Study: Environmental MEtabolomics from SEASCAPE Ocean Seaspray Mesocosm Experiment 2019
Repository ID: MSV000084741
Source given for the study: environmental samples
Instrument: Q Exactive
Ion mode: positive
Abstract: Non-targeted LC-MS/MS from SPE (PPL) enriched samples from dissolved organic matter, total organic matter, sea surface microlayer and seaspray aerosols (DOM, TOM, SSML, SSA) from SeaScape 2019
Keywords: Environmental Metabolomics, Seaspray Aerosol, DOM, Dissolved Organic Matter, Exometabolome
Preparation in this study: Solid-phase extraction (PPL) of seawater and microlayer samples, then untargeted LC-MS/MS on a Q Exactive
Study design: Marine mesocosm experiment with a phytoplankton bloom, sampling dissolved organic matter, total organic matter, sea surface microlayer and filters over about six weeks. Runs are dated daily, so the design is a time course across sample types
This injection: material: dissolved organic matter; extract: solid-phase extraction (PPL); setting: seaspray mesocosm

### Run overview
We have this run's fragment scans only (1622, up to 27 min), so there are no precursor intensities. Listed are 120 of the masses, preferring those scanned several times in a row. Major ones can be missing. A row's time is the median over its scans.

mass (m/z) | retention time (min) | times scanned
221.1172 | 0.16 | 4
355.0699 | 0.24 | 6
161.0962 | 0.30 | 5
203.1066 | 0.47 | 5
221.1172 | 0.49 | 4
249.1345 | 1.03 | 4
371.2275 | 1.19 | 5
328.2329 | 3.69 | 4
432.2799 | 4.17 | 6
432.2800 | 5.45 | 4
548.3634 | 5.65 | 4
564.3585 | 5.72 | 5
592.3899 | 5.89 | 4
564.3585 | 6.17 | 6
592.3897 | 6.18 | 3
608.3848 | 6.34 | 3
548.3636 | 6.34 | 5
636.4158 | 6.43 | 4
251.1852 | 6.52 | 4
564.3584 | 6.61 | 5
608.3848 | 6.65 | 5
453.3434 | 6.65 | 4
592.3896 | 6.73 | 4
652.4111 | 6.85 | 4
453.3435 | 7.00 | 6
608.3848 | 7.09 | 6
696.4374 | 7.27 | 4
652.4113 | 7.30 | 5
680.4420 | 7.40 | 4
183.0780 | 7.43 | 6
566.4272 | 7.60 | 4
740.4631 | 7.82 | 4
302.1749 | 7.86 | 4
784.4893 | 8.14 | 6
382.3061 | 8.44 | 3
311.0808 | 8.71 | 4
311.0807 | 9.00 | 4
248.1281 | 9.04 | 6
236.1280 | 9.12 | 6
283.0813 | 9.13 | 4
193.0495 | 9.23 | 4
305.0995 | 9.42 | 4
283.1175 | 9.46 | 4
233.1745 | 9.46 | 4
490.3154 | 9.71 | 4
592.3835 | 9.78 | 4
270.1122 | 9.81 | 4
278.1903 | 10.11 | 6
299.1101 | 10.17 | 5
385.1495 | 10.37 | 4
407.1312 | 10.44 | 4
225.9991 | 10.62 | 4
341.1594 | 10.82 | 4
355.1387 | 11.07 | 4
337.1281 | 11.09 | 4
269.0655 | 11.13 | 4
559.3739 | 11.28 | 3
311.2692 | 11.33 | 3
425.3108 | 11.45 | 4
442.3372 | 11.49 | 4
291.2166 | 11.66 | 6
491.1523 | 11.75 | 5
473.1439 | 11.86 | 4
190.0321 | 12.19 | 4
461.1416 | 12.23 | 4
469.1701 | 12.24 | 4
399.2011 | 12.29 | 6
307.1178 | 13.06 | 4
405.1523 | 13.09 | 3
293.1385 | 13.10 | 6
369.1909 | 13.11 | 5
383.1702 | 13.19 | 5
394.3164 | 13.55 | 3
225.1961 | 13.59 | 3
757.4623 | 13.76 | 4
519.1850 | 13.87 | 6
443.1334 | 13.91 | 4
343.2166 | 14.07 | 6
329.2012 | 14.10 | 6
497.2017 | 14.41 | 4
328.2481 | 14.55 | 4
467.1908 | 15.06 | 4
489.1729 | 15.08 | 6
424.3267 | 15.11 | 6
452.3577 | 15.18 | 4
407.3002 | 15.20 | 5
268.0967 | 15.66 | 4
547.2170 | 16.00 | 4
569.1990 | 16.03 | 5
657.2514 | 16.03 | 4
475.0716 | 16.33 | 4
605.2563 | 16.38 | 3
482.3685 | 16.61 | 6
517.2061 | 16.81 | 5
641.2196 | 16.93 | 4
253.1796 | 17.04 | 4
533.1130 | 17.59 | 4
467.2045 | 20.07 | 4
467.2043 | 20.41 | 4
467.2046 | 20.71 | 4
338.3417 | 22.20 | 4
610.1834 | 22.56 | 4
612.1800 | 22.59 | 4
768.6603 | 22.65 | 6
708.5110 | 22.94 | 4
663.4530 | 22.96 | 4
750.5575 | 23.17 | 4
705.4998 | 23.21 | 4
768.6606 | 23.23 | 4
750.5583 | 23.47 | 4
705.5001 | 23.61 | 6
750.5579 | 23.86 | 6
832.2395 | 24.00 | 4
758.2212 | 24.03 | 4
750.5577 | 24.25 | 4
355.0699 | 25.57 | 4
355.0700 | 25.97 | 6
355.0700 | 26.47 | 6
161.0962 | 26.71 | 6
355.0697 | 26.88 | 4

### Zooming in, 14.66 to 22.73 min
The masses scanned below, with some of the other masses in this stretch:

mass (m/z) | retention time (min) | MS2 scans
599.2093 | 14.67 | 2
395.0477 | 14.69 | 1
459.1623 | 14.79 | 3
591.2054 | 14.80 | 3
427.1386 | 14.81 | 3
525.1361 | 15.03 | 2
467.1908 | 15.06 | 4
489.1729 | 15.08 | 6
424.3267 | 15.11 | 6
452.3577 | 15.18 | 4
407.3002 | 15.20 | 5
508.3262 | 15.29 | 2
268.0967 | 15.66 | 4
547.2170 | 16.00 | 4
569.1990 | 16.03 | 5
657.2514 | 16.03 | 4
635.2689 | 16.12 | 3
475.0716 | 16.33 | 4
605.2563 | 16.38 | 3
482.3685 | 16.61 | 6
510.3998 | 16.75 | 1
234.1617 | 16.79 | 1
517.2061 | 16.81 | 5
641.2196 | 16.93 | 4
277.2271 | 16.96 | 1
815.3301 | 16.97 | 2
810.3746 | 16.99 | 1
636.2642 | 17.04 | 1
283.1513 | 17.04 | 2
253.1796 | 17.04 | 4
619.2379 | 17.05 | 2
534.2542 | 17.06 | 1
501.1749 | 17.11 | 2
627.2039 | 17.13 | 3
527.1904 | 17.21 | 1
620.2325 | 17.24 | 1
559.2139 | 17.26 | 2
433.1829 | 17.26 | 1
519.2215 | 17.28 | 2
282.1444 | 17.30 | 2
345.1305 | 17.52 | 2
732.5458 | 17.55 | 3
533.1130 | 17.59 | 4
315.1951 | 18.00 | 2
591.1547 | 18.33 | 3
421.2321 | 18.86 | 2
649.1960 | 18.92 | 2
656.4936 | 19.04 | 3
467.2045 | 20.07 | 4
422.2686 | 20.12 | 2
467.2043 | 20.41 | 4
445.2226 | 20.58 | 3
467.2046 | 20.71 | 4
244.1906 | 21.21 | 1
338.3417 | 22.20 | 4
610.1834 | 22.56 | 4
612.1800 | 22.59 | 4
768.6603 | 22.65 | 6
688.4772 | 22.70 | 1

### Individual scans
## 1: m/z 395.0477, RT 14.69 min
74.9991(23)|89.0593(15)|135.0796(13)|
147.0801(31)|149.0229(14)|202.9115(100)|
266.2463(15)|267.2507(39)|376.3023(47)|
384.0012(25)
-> By mass alone: 89.0593 C4H9O2+. Possible markers: 89.0593 (polyethylene glycol unit).

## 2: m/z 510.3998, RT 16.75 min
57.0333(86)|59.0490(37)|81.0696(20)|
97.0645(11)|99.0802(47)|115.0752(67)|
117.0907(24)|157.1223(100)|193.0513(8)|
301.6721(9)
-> C26H56NO8+; most likely C26H52O8 as [M+NH4]+. No structure assigned.
Possible structures for C26H52O8 [M+NH4]+ (probability): C=CCOCC(C)OCC(C)OCC(C)OCC(C)OCC(C)OCC(C)OCC(C)OCC (in silico) 8%; C=CCOC(C)COC(C)COC(C)COC(C)COC(C)COC(C)COC(C)COCC (in silico) 4%; none of these 88%
Assigned peaks: 57.0333 = C3H5O+; 59.0490 = C3H7O+; 81.0696 = C6H9+; 97.0645 = C6H9O+; 99.0802 = C6H11O+; 115.0752 = C6H11O2+; 117.0907 = C6H13O2+; 157.1223 = C9H17O2+

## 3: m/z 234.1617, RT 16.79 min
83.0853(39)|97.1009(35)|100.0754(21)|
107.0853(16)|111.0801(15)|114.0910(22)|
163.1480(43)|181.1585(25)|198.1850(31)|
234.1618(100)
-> Ion formula probably C12H25ClNO+.
Assigned peaks: 83.0853 = C6H11+; 97.1009 = C7H13+; 100.0754 = C5H10NO+; 107.0853 = C8H11+; 111.0801 = C7H11O+; 114.0910 = C6H12NO+; 198.1850 = C12H24NO+ (loss of HCl); 234.1618 = C12H25ClNO+ precursor

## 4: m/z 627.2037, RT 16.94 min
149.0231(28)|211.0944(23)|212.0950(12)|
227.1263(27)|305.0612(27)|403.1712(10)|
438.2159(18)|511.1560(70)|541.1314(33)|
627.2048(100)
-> C30H36NaO13+; most likely C30H36O13 as [M+Na]+. No structure assigned. Likely class: Carboxylic acids and derivatives.
Assigned peaks: 149.0231 = C8H5O3+; 211.0944 = C9H16NaO4+; 403.1712 = C20H28NaO7+; 511.1560 = C25H28NaO10+; 627.2048 = C30H36NaO13+ precursor

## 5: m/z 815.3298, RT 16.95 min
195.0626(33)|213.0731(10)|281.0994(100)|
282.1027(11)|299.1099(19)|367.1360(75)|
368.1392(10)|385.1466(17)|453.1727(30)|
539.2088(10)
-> [M+Na]+ of C36H56O19, probably CC(O)CC(=O)OC(C)CC(=O)OC(C)CC(=O)OC(C)CC(=O)OC(C)CC(=O)OC(C)CC(=O)OC(C)CC(=O)OC(C)CC(=O)OC(C)CC(=O)O.
Possible structures for C36H56O19 [M+Na]+ (probability): CC(O)CC(=O)OC(C)CC(=O)OC(C)CC(=O)OC(C)CC(=O)OC(C)CC(=O)OC(C)CC(=O)OC(C)CC(=O)OC(C)CC(=O)OC(C)CC(=O)O 79%; none of these 21%
Assigned peaks: 195.0626 = C8H12NaO4+; 213.0731 = C8H14NaO5+; 281.0994 = C12H18NaO6+; 299.1099 = C12H20NaO7+; 367.1360 = C16H24NaO8+; 385.1466 = C16H26NaO9+; 453.1727 = C20H30NaO10+; 539.2088 = C24H36NaO12+

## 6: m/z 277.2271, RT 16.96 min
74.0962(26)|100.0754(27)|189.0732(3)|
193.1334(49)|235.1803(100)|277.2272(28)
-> [M+H]+ of C17H28N2O; best candidate, uncertain: 3-[2,6-di(propan-2-yl)phenyl]-1,1-diethylurea, CCN(CC)C(=O)Nc1c(C(C)C)cccc1C(C)C.
Possible structures for C17H28N2O [M+H]+ (probability): 3-[2,6-di(propan-2-yl)phenyl]-1,1-diethylurea, CCN(CC)C(=O)Nc1c(C(C)C)cccc1C(C)C 66%; none of these 34%
Assigned peaks: 74.0962 = C4H12N+; 100.0754 = C5H10NO+; 193.1334 = C11H17N2O+ (loss of C6H12); 235.1803 = C14H23N2O+ (loss of C3H6); 277.2272 = C17H29N2O+ precursor

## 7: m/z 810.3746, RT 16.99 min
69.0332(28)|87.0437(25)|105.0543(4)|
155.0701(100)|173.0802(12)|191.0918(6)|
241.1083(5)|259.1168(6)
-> Elutes with scan 5, and together they fit one molecule, C36H56O19, as [M+Na]+ there and [M+NH4]+ here. [M+NH4]+ of C36H56O19, probably CC(O)CC(=O)OC(C)CC(=O)OC(C)CC(=O)OC(C)CC(=O)OC(C)CC(=O)OC(C)CC(=O)OC(C)CC(=O)OC(C)CC(=O)OC(C)CC(=O)O. Likely class: Carboxylic acids and derivatives.
Possible structures for C36H56O19 [M+NH4]+ (probability): CC(O)CC(=O)OC(C)CC(=O)OC(C)CC(=O)OC(C)CC(=O)OC(C)CC(=O)OC(C)CC(=O)OC(C)CC(=O)OC(C)CC(=O)OC(C)CC(=O)O 74%; none of these 26%
Assigned peaks: 69.0332 = C4H5O+; 87.0437 = C4H7O2+; 155.0701 = C8H11O3+; 173.0802 = C8H13O4+; 191.0918 = C8H15O5+; 259.1168 = C12H19O6+

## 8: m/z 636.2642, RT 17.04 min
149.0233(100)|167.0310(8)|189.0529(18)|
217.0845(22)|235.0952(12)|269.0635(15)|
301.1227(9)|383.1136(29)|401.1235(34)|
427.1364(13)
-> Ion formula probably C31H42NO13+.
Assigned peaks: 149.0233 = C8H5O3+; 235.0952 = C13H15O4+; 301.1227 = C21H17O2+; 401.1235 = C21H21O8+

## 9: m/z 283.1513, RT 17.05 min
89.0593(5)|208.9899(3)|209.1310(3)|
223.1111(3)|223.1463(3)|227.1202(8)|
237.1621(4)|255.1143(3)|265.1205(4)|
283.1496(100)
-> Ion formula probably C13H24NaO5+. The call may need more than this one scan.

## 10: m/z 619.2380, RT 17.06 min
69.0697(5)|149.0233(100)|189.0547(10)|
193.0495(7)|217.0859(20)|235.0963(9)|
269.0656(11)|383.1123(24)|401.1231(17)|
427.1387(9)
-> Ion formula probably C31H39O13+.
Assigned peaks: 69.0697 = C5H9+; 149.0233 = C8H5O3+; 189.0547 = C11H9O3+; 193.0495 = C10H9O4+; 217.0859 = C13H13O3+; 235.0963 = C13H15O4+; 269.0656 = C12H13O7+; 383.1123 = C21H19O7+; 401.1231 = C21H21O8+; 427.1387 = C23H23O8+

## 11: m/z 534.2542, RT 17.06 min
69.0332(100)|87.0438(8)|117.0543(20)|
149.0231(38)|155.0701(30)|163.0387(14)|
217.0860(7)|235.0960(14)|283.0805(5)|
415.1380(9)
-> C24H40NO12+; most likely C24H36O12 as [M+NH4]+. No structure assigned.
Possible structures for C24H36O12 [M+NH4]+ (probability): CC1CC(=O)OC(C)CC(=O)OC(C)CC(=O)OC(C)CC(=O)OC(C)CC(=O)OC(C)CC(=O)O1 41%; none of these 59%
Assigned peaks: 69.0332 = C4H5O+; 87.0438 = C4H7O2+; 117.0543 = C5H9O3+; 149.0231 = C8H5O3+; 155.0701 = C8H11O3+; 163.0387 = C9H7O3+; 217.0860 = C13H13O3+; 235.0960 = C13H15O4+; 283.0805 = C13H15O7+

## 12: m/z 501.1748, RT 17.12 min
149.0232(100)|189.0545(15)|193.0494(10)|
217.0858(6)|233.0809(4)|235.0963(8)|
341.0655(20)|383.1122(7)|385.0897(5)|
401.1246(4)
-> C26H29O10+; most likely C26H28O10 as [M+H]+. No structure assigned.
Assigned peaks: 149.0232 = C8H5O3+; 189.0545 = C11H9O3+; 193.0494 = C10H9O4+; 217.0858 = C13H13O3+; 235.0963 = C13H15O4+; 341.0655 = C18H13O7+; 383.1122 = C21H19O7+

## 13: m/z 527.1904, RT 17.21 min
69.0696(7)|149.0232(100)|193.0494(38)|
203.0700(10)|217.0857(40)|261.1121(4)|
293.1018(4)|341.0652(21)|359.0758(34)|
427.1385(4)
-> Ion formula probably C28H31O10+.
Assigned peaks: 69.0696 = C5H9+; 149.0232 = C8H5O3+; 193.0494 = C10H9O4+; 203.0700 = C12H11O3+; 217.0857 = C13H13O3+; 261.1121 = C15H17O4+; 341.0652 = C18H13O7+; 359.0758 = C18H15O8+; 427.1385 = C23H23O8+

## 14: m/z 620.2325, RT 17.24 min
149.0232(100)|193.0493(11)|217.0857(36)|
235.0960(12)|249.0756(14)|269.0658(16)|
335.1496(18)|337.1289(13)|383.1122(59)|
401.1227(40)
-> C30H38NO13+; most likely C30H34O13 as [M+NH4]+. No structure assigned.
Assigned peaks: 149.0232 = C8H5O3+; 193.0493 = C10H9O4+; 217.0857 = C13H13O3+; 235.0960 = C13H15O4+; 249.0756 = C13H13O5+; 269.0658 = C12H13O7+; 383.1122 = C21H19O7+; 401.1227 = C21H21O8+

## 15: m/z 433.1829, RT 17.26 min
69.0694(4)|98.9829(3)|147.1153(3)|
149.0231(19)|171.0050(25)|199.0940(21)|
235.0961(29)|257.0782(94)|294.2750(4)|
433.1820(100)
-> C21H30NaO8+; most likely C21H30O8 as [M+Na]+. No structure assigned.
Assigned peaks: 69.0694 = C5H9+; 149.0231 = C8H5O3+; 199.0940 = C8H16NaO4+; 235.0961 = C13H15O4+; 257.0782 = C13H14NaO4+; 433.1820 = C21H30NaO8+ precursor

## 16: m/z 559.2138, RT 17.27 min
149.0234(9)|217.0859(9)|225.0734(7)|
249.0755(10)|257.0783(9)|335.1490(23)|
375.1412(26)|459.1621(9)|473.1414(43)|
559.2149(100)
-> C27H36NaO11+; most likely C27H36O11 as [M+Na]+. No structure assigned.
Assigned peaks: 149.0234 = C8H5O3+; 217.0859 = C13H13O3+; 225.0734 = C9H14NaO5+; 249.0755 = C13H13O5+; 257.0783 = C13H14NaO4+; 335.1490 = C18H23O6+; 375.1412 = C18H24NaO7+; 459.1621 = C22H28NaO9+; 473.1414 = C22H26NaO10+ (loss of C5H10O); 559.2149 = C27H36NaO11+ precursor

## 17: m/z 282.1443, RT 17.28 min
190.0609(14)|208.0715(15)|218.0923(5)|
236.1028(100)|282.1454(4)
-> [M+H]+ of C13H19N3O4; best candidate, uncertain: CCOC(=O)C(=CNc1cc(C)nn1C)C(=O)OCC.
Possible structures for C13H19N3O4 [M+H]+ (probability): CCOC(=O)C(=CNc1cc(C)nn1C)C(=O)OCC 52%; CCOC(=O)C(=CNc1ccnn1CC)C(=O)OCC 6%; CCOC(=O)Nc1cc(NC(=O)OCC)c(C)nc1C 5%; none of these 37%
Assigned peaks: 208.0715 = C9H10N3O3+ (loss of C4H10O); 218.0923 = C11H12N3O2+; 236.1028 = C11H14N3O3+ (loss of C2H6O); 282.1454 = C13H20N3O4+ precursor

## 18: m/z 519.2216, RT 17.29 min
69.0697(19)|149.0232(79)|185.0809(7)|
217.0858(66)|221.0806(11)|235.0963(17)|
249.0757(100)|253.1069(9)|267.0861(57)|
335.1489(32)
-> Appears at about the same time as scan 16, and the two masses fit one molecule, C27H36O11, as [M+Na]+ there and [M+H-H2O]+ here. Without that clue: Candidate ion formulas, none certain: C27H35O10+, score 0.82. If C27H35O10+: assigned product ions: 335.1489 C18H23O6+, 267.0861 C13H15O6+, 253.1069 C13H17O5+, 249.0757 C13H13O5+, 235.0963 C13H15O4+, 221.0806 C12H13O4+, 217.0858 C13H13O3+, 185.0809 C9H13O4+, 149.0232 C8H5O3+, 69.0697 C5H9+.

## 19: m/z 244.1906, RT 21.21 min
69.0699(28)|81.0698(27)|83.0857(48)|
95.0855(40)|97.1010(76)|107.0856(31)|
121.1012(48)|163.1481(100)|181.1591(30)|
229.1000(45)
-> Composition C13H26NO3+; not identified further. A better scan would help confirm this.
Assigned peaks: 69.0699 = C5H9+; 81.0698 = C6H9+; 83.0857 = C6H11+; 95.0855 = C7H11+; 97.1010 = C7H13+; 107.0856 = C8H11+; 121.1012 = C9H13+; 163.1481 = C12H19+; 181.1591 = C12H21O+ (loss of CH5NO2)

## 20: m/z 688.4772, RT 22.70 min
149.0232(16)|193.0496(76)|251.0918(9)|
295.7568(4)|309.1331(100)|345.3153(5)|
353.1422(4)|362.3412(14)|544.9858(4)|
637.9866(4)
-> Candidate ion formulas, none certain: C40H66NO8+, score 0.83. The first would be C40H65NO8 as [M+H]+. If C40H66NO8+: peaks explained: 362.3412 C24H44NO+, 345.3153 C24H41O+, 309.1331 C16H21O6+, 251.0918 C13H15O5+, 193.0496 C10H9O4+, 149.0232 C8H5O3+.

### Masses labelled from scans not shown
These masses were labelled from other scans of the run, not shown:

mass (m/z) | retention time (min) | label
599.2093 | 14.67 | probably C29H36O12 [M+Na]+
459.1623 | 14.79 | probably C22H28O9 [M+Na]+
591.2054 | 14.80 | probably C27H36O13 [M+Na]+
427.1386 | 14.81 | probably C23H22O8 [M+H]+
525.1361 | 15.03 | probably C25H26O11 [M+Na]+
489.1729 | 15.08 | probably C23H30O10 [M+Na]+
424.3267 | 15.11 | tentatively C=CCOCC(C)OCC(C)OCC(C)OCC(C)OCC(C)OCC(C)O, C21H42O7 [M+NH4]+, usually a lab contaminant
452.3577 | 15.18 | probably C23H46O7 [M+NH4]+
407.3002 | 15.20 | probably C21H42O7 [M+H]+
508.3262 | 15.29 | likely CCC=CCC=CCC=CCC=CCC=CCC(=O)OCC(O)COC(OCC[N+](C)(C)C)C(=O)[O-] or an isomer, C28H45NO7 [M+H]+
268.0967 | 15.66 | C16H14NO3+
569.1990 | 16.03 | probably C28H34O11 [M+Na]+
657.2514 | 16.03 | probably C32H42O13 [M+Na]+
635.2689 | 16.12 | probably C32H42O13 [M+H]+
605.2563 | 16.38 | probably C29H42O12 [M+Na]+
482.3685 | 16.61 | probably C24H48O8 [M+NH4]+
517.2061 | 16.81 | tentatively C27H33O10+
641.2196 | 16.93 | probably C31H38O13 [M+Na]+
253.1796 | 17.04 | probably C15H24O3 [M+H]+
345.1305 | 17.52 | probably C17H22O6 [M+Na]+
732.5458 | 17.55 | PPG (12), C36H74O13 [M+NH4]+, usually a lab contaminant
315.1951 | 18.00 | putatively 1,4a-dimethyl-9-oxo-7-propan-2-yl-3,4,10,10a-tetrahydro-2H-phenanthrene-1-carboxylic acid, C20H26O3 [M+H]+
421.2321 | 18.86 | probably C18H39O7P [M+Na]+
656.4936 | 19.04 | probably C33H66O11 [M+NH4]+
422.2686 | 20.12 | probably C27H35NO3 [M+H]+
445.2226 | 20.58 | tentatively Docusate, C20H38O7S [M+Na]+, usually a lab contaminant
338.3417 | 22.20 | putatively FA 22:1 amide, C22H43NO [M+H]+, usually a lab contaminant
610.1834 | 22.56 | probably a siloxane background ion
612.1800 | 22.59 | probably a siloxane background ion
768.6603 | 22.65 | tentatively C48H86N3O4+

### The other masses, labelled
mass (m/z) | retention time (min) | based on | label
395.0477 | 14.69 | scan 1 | no label
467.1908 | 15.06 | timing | probably [M+H]+ of the molecule that gives 489.1729 (C23H30O10)
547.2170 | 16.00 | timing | probably [M+H]+ of the molecule that gives 569.1990 (C28H34O11)
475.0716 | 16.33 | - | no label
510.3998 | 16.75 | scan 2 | probably C26H52O8 [M+NH4]+
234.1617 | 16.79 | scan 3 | tentatively C12H25ClNO+
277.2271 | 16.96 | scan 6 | tentatively 3-[2,6-di(propan-2-yl)phenyl]-1,1-diethylurea, C17H28N2O [M+H]+
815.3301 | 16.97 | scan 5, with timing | probably [M+Na]+ of the molecule that gives 810.3746 (C36H56O19), usually a lab contaminant
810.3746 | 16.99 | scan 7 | likely CC(O)CC(=O)OC(C)CC(=O)OC(C)CC(=O)OC(C)CC(=O)OC(C)CC(=O)OC(C)CC(=O)OC(C)CC(=O)OC(C)CC(=O)OC(C)CC(=O)O, C36H56O19 [M+NH4]+, usually a lab contaminant
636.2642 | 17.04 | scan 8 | tentatively C31H42NO13+
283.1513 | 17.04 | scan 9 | tentatively C13H24NaO5+
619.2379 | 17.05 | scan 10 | tentatively C31H39O13+
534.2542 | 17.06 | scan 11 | probably C24H36O12 [M+NH4]+
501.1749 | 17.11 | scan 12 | probably C26H28O10 [M+H]+
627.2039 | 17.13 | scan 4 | probably C30H36O13 [M+Na]+
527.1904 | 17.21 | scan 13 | tentatively C28H31O10+
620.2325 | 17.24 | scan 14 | probably C30H34O13 [M+NH4]+
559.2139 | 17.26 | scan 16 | probably C27H36O11 [M+Na]+
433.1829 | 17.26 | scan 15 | probably C21H30O8 [M+Na]+
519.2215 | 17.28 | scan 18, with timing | probably [M+H-H2O]+ of the molecule that gives 559.2139 (C27H36O11)
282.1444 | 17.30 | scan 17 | tentatively CCOC(=O)C(=CNc1cc(C)nn1C)C(=O)OCC, C13H19N3O4 [M+H]+
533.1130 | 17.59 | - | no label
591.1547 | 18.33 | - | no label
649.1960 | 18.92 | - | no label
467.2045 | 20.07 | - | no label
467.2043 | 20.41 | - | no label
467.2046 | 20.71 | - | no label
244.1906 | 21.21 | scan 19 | probably C13H26NO3+
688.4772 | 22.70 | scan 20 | no label

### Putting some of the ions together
- At 15.08 min, 2 masses probably come from one molecule, C23H30O10: 489.1729 [M+Na]+ and 467.1908 [M+H]+.
- At 16.03 min, 2 masses probably come from one molecule, C28H34O11: 569.1990 [M+Na]+ and 547.2170 [M+H]+.
- At 16.99 min, 2 masses probably come from one molecule, likely CC(O)CC(=O)OC(C)CC(=O)OC(C)CC(=O)OC(C)CC(=O)OC(C)CC(=O)OC(C)CC(=O)OC(C)CC(=O)OC(C)CC(=O)OC(C)CC(=O)O (C36H56O19), usually a lab contaminant: 810.3746 [M+NH4]+ and 815.3301 [M+Na]+.
- At 17.26 min, 2 masses probably come from one molecule, C27H36O11: 559.2139 [M+Na]+ and 519.2215 [M+H-H2O]+.